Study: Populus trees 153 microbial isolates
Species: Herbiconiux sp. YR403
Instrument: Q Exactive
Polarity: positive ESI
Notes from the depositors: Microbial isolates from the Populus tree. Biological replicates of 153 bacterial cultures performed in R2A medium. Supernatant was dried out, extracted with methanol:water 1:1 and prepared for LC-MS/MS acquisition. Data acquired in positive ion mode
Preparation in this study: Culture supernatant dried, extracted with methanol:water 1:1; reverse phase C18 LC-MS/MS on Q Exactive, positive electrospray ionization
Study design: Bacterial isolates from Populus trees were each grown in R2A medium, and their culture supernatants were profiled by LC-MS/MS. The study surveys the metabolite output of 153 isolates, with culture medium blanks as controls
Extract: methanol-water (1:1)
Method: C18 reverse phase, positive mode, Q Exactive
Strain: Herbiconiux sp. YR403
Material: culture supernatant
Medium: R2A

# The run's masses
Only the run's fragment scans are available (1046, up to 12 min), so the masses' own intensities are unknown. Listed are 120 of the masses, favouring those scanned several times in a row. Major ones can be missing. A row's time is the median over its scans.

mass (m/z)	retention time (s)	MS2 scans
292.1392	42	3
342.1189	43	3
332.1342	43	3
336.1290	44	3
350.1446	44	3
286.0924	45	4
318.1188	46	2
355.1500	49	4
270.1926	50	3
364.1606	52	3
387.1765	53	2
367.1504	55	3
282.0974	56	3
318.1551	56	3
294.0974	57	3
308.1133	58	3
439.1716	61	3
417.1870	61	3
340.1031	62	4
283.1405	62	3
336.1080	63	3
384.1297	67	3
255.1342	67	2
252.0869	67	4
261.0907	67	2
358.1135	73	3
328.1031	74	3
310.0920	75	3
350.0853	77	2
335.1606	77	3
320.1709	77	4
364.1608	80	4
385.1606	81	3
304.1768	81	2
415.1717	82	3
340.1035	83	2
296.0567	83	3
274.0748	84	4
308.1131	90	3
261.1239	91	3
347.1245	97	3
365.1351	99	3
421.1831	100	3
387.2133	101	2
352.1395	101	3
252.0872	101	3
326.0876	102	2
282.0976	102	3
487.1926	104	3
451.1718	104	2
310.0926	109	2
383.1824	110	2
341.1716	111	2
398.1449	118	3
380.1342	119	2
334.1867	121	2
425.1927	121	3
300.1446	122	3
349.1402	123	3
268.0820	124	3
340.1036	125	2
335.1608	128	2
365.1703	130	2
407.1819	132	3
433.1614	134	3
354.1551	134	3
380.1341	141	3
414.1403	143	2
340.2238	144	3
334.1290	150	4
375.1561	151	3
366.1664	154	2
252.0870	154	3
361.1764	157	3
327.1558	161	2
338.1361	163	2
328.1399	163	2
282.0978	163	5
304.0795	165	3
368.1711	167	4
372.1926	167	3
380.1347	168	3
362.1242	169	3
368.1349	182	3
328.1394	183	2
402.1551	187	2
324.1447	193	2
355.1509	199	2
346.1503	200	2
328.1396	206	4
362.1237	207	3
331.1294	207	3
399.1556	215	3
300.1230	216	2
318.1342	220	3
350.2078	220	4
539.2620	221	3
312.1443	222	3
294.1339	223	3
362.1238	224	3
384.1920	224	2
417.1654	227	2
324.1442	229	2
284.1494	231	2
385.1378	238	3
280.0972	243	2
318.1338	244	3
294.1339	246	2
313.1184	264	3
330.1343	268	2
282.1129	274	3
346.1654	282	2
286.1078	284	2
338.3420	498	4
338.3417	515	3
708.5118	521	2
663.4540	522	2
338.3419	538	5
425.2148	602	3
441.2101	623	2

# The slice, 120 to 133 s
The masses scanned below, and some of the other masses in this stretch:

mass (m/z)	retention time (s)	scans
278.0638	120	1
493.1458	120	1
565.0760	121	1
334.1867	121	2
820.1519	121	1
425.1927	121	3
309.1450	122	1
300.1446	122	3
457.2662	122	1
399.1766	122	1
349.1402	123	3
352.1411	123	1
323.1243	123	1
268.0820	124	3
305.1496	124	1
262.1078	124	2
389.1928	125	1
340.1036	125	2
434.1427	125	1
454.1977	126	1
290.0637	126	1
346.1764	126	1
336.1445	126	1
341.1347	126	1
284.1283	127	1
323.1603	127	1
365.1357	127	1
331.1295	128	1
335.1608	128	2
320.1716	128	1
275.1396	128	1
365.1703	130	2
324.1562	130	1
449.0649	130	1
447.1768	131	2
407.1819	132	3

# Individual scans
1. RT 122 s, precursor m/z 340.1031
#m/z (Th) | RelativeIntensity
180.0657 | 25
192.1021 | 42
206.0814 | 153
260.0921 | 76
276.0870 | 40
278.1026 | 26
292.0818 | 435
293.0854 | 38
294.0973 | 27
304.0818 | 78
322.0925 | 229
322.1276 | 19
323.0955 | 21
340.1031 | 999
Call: Likely formula C15H17NO8 ([M+H]+, ion C15H18NO8+).
Chance of each structure for C15H17NO8 [M+H]+:
- O=C1NC2C(O)C(O)C(O)C(CO)C2c2cc3c(c(O)c21)OCO3, p=0.30
- O=C(O)C(C(=O)O)=C(C(=O)O)c1ccc(N(CCO)CCO)cc1, p=0.04
- other, p=0.66
Fragment ions:
- 180.0657: C9H10NO3+
- 192.1021: C11H14NO2+
- 206.0814: C11H12NO3+
- 260.0921: C14H14NO4+ (CH4O4 lost)
- 276.0870: C14H14NO5+ (CH2O2 + H2O lost)
- 278.1026: C14H16NO5+ (CH2O3 lost)
- 292.0818: C14H14NO6+ (CH4O2 lost)
- 294.0973: C14H16NO6+ (CH2O2 lost)
- 304.0818: C15H14NO6+ (2 H2O lost)
- 322.0925: C15H16NO7+ (H2O lost)
- 340.1031: C15H18NO8+ precursor

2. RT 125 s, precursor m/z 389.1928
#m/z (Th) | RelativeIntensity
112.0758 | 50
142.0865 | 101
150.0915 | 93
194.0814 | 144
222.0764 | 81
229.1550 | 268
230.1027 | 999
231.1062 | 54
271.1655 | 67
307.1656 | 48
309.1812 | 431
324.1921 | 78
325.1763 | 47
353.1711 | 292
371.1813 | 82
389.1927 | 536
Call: Tentative composition C17H29N2O8+.
Fragment ions:
- 112.0758: C6H10NO+
- 142.0865: C7H12NO2+
- 150.0915: C9H12NO+
- 194.0814: C10H12NO3+
- 229.1550: C11H21N2O3+
- 230.1027: C10H16NO5+
- 271.1655: C13H23N2O4+
- 307.1656: C16H23N2O4+
- 309.1812: C16H25N2O4+ (CH4O4 lost)
- 325.1763: C16H25N2O5+ (CH2O2 + H2O lost)
- 353.1711: C17H25N2O6+ (2 H2O lost)
- 371.1813: C17H27N2O7+ (H2O lost)
- 389.1927: C17H29N2O8+ precursor

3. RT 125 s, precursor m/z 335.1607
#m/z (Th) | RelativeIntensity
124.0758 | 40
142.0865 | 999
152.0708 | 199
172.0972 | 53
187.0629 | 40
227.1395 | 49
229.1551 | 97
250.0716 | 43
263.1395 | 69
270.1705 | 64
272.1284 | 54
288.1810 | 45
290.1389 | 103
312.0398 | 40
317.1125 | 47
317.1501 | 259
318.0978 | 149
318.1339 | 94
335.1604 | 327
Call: Likely formula C17H22N2O5 ([M+H]+, ion C17H23N2O5+).
Fragment ions:
- 124.0758: C7H10NO+
- 142.0865: C7H12NO2+
- 152.0708: C8H10NO2+
- 172.0972: C8H14NO3+
- 227.1395: C11H19N2O3+
- 250.0716: C12H12NO5+ (C5H11N lost)
- 263.1395: C14H19N2O3+ (C3H4O2 lost)
- 272.1284: C16H18NO3+ (CH5NO2 lost)
- 290.1389: C16H20NO4+ (CH3NO lost)
- 317.1501: C17H21N2O4+ (H2O lost)
- 318.1339: C17H20NO5+ (NH3 lost)
- 335.1604: C17H23N2O5+ precursor

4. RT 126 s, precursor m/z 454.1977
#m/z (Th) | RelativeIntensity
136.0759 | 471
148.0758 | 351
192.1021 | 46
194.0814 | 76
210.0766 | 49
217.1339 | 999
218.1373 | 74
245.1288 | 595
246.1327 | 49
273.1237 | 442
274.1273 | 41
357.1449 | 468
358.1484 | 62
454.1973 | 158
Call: Likely formula C24H27N3O6 ([M+H]+, ion C24H28N3O6+).
Fragment ions:
- 136.0759: C8H10NO+
- 148.0758: C9H10NO+
- 192.1021: C11H14NO2+
- 194.0814: C10H12NO3+
- 210.0766: C10H12NO4+
- 217.1339: C13H17N2O+
- 245.1288: C14H17N2O2+
- 273.1237: C15H17N2O3+
- 357.1449: C19H21N2O5+ (C5H7NO lost)
- 454.1973: C24H28N3O6+ precursor

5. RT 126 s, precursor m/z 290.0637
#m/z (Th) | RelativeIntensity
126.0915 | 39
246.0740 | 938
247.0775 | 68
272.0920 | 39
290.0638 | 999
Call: Tentative composition C12H13NNaO6+. This ion alone may not settle the call.
Fragment ions:
- 246.0740: C11H13NNaO4+ (CO2 lost)
- 290.0638: C12H13NNaO6+ precursor

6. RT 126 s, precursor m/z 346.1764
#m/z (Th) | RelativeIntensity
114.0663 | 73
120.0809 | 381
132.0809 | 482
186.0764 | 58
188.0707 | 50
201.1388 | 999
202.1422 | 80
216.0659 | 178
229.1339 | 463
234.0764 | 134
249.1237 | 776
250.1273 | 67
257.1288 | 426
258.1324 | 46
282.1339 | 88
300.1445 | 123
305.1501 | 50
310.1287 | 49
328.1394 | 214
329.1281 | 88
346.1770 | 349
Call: Ranked ion formulas (unconfirmed): C18H24N3O4+, score 0.48. Fragments with one fitting formula: 132.0809 C9H10N+, 120.0809 C8H10N+, 114.0663 C4H8N3O+.

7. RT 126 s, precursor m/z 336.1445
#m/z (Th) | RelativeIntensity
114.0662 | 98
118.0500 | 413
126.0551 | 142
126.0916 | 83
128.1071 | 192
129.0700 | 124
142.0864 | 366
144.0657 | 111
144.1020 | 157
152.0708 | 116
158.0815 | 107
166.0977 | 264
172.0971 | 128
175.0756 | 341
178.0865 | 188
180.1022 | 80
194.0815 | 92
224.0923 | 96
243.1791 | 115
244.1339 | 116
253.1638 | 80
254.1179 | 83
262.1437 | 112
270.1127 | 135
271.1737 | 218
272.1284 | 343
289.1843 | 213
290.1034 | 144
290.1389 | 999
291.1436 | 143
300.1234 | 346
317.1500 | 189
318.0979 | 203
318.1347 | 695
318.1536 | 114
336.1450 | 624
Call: The ion is C17H22NO6+.
Fragment ions:
- 118.0500: C4H8NO3+
- 126.0916: C7H12NO+
- 128.1071: C7H14NO+
- 129.0700: C10H9+
- 142.0864: C7H12NO2+
- 144.0657: C6H10NO3+
- 144.1020: C7H14NO2+
- 152.0708: C8H10NO2+
- 158.0815: C7H12NO3+
- 172.0971: C8H14NO3+
- 175.0756: C11H11O2+
- 178.0865: C10H12NO2+
- 180.1022: C10H14NO2+
- 194.0815: C10H12NO3+
- 224.0923: C11H14NO4+
- 244.1339: C15H18NO2+ (C2H4O4 lost)
- 254.1179: C16H16NO2+
- 262.1437: C15H20NO3+ (C2H2O3 lost)
- 270.1127: C16H16NO3+
- 272.1284: C16H18NO3+ (CH2O2 + H2O lost)
- 290.1034: C15H16NO5+ (C2H6O lost)
- 290.1389: C16H20NO4+ (CH2O2 lost)
- 300.1234: C17H18NO4+ (2 H2O lost)
- 318.1347: C17H20NO5+ (H2O lost)
- 336.1450: C17H22NO6+ precursor

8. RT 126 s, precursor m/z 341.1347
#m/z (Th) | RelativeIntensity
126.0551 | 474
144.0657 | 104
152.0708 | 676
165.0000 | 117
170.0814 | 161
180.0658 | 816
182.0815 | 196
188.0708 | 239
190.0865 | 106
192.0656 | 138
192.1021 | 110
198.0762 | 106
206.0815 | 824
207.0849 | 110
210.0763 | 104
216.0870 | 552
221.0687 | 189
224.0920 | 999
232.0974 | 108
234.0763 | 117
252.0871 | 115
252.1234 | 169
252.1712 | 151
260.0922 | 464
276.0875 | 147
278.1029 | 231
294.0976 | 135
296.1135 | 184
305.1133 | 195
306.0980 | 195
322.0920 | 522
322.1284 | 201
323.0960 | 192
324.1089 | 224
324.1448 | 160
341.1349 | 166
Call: The ion is C15H21N2O7+.
Fragment ions:
- 144.0657: C6H10NO3+
- 152.0708: C8H10NO2+
- 170.0814: C8H12NO3+
- 180.0658: C9H10NO3+
- 182.0815: C9H12NO3+
- 188.0708: C11H10NO2+
- 190.0865: C11H12NO2+
- 192.0656: C10H10NO3+
- 192.1021: C11H14NO2+
- 198.0762: C9H12NO4+
- 206.0815: C11H12NO3+
- 210.0763: C10H12NO4+
- 216.0870: C9H14NO5+
- 221.0687: C11H11NO4+•
- 224.0920: C11H14NO4+
- 232.0974: C13H14NO3+
- 234.0763: C12H12NO4+
- 252.0871: C12H14NO5+ (C3H7NO2 lost)
- 252.1234: C13H18NO4+ (C2H3NO3 lost)
- 260.0922: C14H14NO4+
- 276.0875: C14H14NO5+
- 278.1029: C14H16NO5+ (CH5NO2 lost)
- 294.0976: C14H16NO6+ (CH5NO lost)
- 296.1135: C14H18NO6+ (CH3NO lost)
- 305.1133: C15H17N2O5+ (2 H2O lost)
- 306.0980: C15H16NO6+ (H2O + NH3 lost)
- 324.1089: C15H18NO7+ (NH3 lost)
- 341.1349: C15H21N2O7+ precursor

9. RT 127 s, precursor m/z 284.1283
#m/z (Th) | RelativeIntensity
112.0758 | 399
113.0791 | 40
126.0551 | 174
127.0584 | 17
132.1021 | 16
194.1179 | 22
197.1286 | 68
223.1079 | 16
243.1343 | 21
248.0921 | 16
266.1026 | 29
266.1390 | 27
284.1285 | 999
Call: Likely formula C17H17NO3 ([M+H]+, ion C17H18NO3+).
Fragment ions:
- 112.0758: C6H10NO+
- 284.1285: C17H18NO3+ precursor

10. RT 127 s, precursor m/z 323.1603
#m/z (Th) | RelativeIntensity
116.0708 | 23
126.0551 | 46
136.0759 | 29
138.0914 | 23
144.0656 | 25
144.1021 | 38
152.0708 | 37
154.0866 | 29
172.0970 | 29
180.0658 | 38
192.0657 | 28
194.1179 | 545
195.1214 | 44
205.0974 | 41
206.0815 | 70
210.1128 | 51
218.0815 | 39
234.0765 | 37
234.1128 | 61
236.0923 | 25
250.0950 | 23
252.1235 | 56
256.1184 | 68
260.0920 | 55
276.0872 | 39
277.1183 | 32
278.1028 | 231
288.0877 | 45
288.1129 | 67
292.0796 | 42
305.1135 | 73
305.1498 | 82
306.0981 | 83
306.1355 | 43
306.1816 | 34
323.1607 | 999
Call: Likely formula C16H22N2O5 ([M+H]+, ion C16H23N2O5+).
Fragment ions:
- 116.0708: C5H10NO2+
- 136.0759: C8H10NO+
- 138.0914: C8H12NO+
- 144.0656: C6H10NO3+
- 144.1021: C7H14NO2+
- 152.0708: C8H10NO2+
- 154.0866: C8H12NO2+
- 172.0970: C8H14NO3+
- 180.0658: C9H10NO3+
- 192.0657: C10H10NO3+
- 194.1179: C11H16NO2+
- 205.0974: C11H13N2O2+
- 206.0815: C11H12NO3+
- 210.1128: C11H16NO3+
- 218.0815: C12H12NO3+
- 234.0765: C12H12NO4+ (C4H11NO lost)
- 234.1128: C13H16NO3+ (C3H7NO2 lost)
- 236.0923: C12H14NO4+ (C4H9NO lost)
- 252.1235: C13H18NO4+ (C3H5NO lost)
- 256.1184: C12H18NO5+ (C4H5N lost)
- 260.0920: C14H14NO4+
- 277.1183: C14H17N2O4+ (C2H6O lost)
- 278.1028: C14H16NO5+ (C2H7N lost)
- 305.1498: C16H21N2O4+ (H2O lost)
- 323.1607: C16H23N2O5+ precursor

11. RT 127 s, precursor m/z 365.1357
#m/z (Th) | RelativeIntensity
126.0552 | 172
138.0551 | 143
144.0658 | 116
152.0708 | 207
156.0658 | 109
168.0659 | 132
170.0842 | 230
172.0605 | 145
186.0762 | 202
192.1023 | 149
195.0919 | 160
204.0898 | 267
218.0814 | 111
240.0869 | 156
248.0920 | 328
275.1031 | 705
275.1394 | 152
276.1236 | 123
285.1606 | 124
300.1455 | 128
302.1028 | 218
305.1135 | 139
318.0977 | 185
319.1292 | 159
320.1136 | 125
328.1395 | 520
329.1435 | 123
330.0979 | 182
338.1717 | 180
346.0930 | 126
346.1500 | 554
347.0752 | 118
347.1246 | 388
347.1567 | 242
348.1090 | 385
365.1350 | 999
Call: Neutral losses: NH3 to 348.1090, H2O to 347.1246, H2O + NH3 to 330.0979, CH2O2 to 319.1292. Fragments with one fitting formula: 168.0659 C8H10NO3+, 156.0658 C7H10NO3+, 152.0708 C8H10NO2+, 144.0658 C6H10NO3+, 138.0551 C7H8NO2+.

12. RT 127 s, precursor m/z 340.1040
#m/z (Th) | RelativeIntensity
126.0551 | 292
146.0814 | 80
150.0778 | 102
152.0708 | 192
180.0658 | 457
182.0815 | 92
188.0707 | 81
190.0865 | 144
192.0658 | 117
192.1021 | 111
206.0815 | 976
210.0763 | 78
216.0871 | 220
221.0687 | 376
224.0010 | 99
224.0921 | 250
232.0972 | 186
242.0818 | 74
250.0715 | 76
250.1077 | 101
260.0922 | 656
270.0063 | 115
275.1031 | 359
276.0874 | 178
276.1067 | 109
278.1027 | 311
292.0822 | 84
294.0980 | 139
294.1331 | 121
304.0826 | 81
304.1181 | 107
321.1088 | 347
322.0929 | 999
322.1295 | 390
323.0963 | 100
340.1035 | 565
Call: Likely formula C15H17NO8 ([M+H]+, ion C15H18NO8+).
Fragment ions:
- 146.0814: C6H12NO3+
- 152.0708: C8H10NO2+
- 180.0658: C9H10NO3+
- 182.0815: C9H12NO3+
- 188.0707: C11H10NO2+
- 190.0865: C11H12NO2+
- 192.0658: C10H10NO3+
- 192.1021: C11H14NO2+
- 206.0815: C11H12NO3+
- 210.0763: C10H12NO4+
- 216.0871: C9H14NO5+
- 221.0687: C11H11NO4+•
- 224.0921: C11H14NO4+
- 232.0972: C13H14NO3+
- 242.0818: C14H12NO3+
- 250.0715: C12H12NO5+ (C3H6O3 lost)
- 250.1077: C13H16NO4+ (C2H2O4 lost)
- 260.0922: C14H14NO4+ (CH4O4 lost)
- 276.0874: C14H14NO5+ (CH2O2 + H2O lost)
- 278.1027: C14H16NO5+ (CH2O3 lost)
- 292.0822: C14H14NO6+ (CH4O2 lost)
- 294.0980: C14H16NO6+ (CH2O2 lost)
- 304.0826: C15H14NO6+ (2 H2O lost)
- 322.0929: C15H16NO7+ (H2O lost)
- 340.1035: C15H18NO8+ precursor

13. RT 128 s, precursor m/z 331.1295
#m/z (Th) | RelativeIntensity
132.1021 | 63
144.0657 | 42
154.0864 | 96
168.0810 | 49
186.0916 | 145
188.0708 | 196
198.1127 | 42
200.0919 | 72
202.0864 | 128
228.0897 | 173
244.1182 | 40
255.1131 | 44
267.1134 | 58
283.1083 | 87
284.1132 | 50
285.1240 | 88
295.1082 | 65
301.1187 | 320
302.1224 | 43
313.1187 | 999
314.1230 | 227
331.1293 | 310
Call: Tentative composition C17H19N2O5+.
Fragment ions:
- 144.0657: C6H10NO3+
- 154.0864: C8H12NO2+
- 168.0810: C12H10N+
- 186.0916: C12H12NO+
- 188.0708: C11H10NO2+
- 200.0919: C9H14NO4+
- 202.0864: C12H12NO2+
- 228.0897: C13H12N2O2+•
- 255.1131: C15H15N2O2+ (C2H4O3 lost)
- 267.1134: C16H15N2O2+ (CH2O2 + H2O lost)
- 283.1083: C16H15N2O3+ (CH4O2 lost)
- 285.1240: C16H17N2O3+ (CH2O2 lost)
- 295.1082: C17H15N2O3+ (2 H2O lost)
- 301.1187: C16H17N2O4+ (CH2O lost)
- 313.1187: C17H17N2O4+ (H2O lost)
- 331.1293: C17H19N2O5+ precursor

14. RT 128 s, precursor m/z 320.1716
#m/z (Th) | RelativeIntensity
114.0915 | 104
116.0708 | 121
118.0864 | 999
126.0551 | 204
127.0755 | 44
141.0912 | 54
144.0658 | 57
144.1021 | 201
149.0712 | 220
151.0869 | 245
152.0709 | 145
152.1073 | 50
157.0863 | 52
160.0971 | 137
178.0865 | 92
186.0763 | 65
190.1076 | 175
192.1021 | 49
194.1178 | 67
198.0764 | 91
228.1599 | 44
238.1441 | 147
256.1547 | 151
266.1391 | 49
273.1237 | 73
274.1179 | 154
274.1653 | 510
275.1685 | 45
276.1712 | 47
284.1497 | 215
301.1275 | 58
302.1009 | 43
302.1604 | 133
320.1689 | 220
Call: Ranked ion formulas (unconfirmed): C14H26NO7+, score 0.48. Neutral losses: H2O to 302.1604, 2 H2O to 284.1497, CH2O2 to 274.1653, CH2O2 + H2O to 256.1547. Fragments with one fitting formula: 160.0971 C7H14NO3+, 157.0863 C8H13O3+, 151.0869 C8H11N2O+, 144.1021 C7H14NO2+, 144.0658 C6H10NO3+, 141.0912 C8H13O2+, 118.0864 C5H12NO2+, 116.0708 C5H10NO2+, 114.0915 C6H12NO+.

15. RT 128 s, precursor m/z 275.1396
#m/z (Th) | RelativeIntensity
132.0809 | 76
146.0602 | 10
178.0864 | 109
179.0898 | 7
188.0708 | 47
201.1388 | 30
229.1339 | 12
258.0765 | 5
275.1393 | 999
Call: The ion is C15H19N2O3+.
Fragment ions:
- 132.0809: C9H10N+
- 146.0602: C9H8NO+
- 178.0864: C10H12NO2+ (C5H7NO lost)
- 188.0708: C11H10NO2+ (C4H9NO lost)
- 201.1388: C13H17N2+ (C2H2O3 lost)
- 229.1339: C14H17N2O+ (CH2O2 lost)
- 275.1393: C15H19N2O3+ precursor

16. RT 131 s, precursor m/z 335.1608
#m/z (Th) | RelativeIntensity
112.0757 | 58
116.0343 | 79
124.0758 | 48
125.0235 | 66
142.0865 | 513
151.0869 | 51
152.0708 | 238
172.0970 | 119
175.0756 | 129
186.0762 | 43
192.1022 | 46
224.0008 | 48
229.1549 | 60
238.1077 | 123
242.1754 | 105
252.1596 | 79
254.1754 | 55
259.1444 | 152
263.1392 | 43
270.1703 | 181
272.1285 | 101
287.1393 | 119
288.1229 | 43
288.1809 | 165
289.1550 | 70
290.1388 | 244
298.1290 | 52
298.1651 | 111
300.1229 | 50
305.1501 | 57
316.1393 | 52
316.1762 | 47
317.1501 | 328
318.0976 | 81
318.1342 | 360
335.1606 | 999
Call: Tentative composition C17H23N2O5+.
Fragment ions:
- 112.0757: C6H10NO+
- 116.0343: C4H6NO3+
- 124.0758: C7H10NO+
- 125.0235: C6H5O3+
- 142.0865: C7H12NO2+
- 151.0869: C8H11N2O+
- 152.0708: C8H10NO2+
- 172.0970: C8H14NO3+
- 175.0756: C11H11O2+
- 186.0762: C8H12NO4+
- 192.1022: C11H14NO2+
- 238.1077: C12H16NO4+ (C5H7NO lost)
- 252.1596: C14H22NO3+ (C3HNO2 lost)
- 259.1444: C15H19N2O2+ (C2H4O3 lost)
- 263.1392: C14H19N2O3+ (C3H4O2 lost)
- 272.1285: C16H18NO3+ (CH5NO2 lost)
- 287.1393: C16H19N2O3+ (CH4O2 lost)
- 288.1229: C16H18NO4+ (CH5NO lost)
- 289.1550: C16H21N2O3+ (CH2O2 lost)
- 290.1388: C16H20NO4+ (CH3NO lost)
- 300.1229: C17H18NO4+ (H2O + NH3 lost)
- 305.1501: C16H21N2O4+ (CH2O lost)
- 317.1501: C17H21N2O4+ (H2O lost)
- 318.1342: C17H20NO5+ (NH3 lost)
- 335.1606: C17H23N2O5+ precursor

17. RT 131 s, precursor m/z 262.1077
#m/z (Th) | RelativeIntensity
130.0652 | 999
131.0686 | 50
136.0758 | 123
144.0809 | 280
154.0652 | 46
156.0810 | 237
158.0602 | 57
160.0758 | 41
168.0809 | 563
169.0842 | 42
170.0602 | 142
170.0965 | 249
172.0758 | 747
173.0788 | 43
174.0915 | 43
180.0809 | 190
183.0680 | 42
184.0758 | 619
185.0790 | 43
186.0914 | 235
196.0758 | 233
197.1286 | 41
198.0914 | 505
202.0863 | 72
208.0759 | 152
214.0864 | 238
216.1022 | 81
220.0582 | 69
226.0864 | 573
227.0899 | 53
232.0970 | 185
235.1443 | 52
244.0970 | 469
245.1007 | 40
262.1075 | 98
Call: The ion is best explained as C14H16NO4+.
Fragment ions:
- 130.0652: C9H8N+
- 136.0758: C8H10NO+
- 144.0809: C10H10N+
- 154.0652: C11H8N+
- 156.0810: C11H10N+
- 158.0602: C10H8NO+
- 160.0758: C10H10NO+
- 168.0809: C12H10N+ (C2H6O4 lost)
- 170.0602: C11H8NO+ (C3H8O3 lost)
- 170.0965: C12H12N+ (C2H4O4 lost)
- 172.0758: C11H10NO+ (C3H6O3 lost)
- 174.0915: C11H12NO+ (C3H4O3 lost)
- 180.0809: C13H10N+
- 184.0758: C12H10NO+ (C2H6O3 lost)
- 186.0914: C12H12NO+ (C2H4O3 lost)
- 196.0758: C13H10NO+
- 198.0914: C13H12NO+ (CH2O2 + H2O lost)
- 202.0863: C12H12NO2+ (C2H4O2 lost)
- 208.0759: C14H10NO+ (3 H2O lost)
- 214.0864: C13H12NO2+ (CH4O2 lost)
- 216.1022: C13H14NO2+ (CH2O2 lost)
- 226.0864: C14H12NO2+ (2 H2O lost)
- 232.0970: C13H14NO3+ (CH2O lost)
- 244.0970: C14H14NO3+ (H2O lost)
- 262.1075: C14H16NO4+ precursor

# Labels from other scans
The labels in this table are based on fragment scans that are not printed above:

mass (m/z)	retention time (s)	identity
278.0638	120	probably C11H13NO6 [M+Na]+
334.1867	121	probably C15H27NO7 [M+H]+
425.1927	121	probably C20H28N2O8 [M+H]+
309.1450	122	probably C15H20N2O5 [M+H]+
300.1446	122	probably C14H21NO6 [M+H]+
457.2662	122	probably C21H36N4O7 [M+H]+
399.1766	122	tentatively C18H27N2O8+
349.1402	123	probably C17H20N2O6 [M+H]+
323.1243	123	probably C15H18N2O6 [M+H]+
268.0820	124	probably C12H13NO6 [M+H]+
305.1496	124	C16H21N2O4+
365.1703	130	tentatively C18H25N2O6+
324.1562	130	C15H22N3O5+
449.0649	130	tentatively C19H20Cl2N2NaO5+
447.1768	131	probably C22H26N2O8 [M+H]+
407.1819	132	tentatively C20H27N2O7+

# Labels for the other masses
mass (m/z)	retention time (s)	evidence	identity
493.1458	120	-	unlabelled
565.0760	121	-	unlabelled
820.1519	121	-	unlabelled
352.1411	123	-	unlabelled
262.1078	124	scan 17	C14H16NO4+
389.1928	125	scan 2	tentatively C17H29N2O8+
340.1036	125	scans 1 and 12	probably C15H17NO8 [M+H]+
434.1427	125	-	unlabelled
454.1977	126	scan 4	probably C24H27N3O6 [M+H]+
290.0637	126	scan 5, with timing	probably [M+Na]+ of the molecule that gives 268.0820 (C12H13NO6)
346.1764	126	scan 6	unlabelled
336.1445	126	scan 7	C17H22NO6+
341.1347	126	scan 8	C15H21N2O7+
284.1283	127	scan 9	probably C17H17NO3 [M+H]+
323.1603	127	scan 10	probably C16H22N2O5 [M+H]+
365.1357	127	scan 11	unlabelled
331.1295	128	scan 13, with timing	probably [M+H-H2O]+ of the molecule that gives 349.1402 (C17H20N2O6)
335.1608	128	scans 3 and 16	probably C17H22N2O5 [M+H]+
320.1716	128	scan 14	unlabelled
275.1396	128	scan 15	C15H19N2O3+

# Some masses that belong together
- At 123 s, 2 masses probably come from one molecule, C17H20N2O6: 349.1402 [M+H]+ and 331.1295 [M+H-H2O]+.
- At 124 s, 2 masses probably come from one molecule, C12H13NO6: 268.0820 [M+H]+ and 290.0637 [M+Na]+.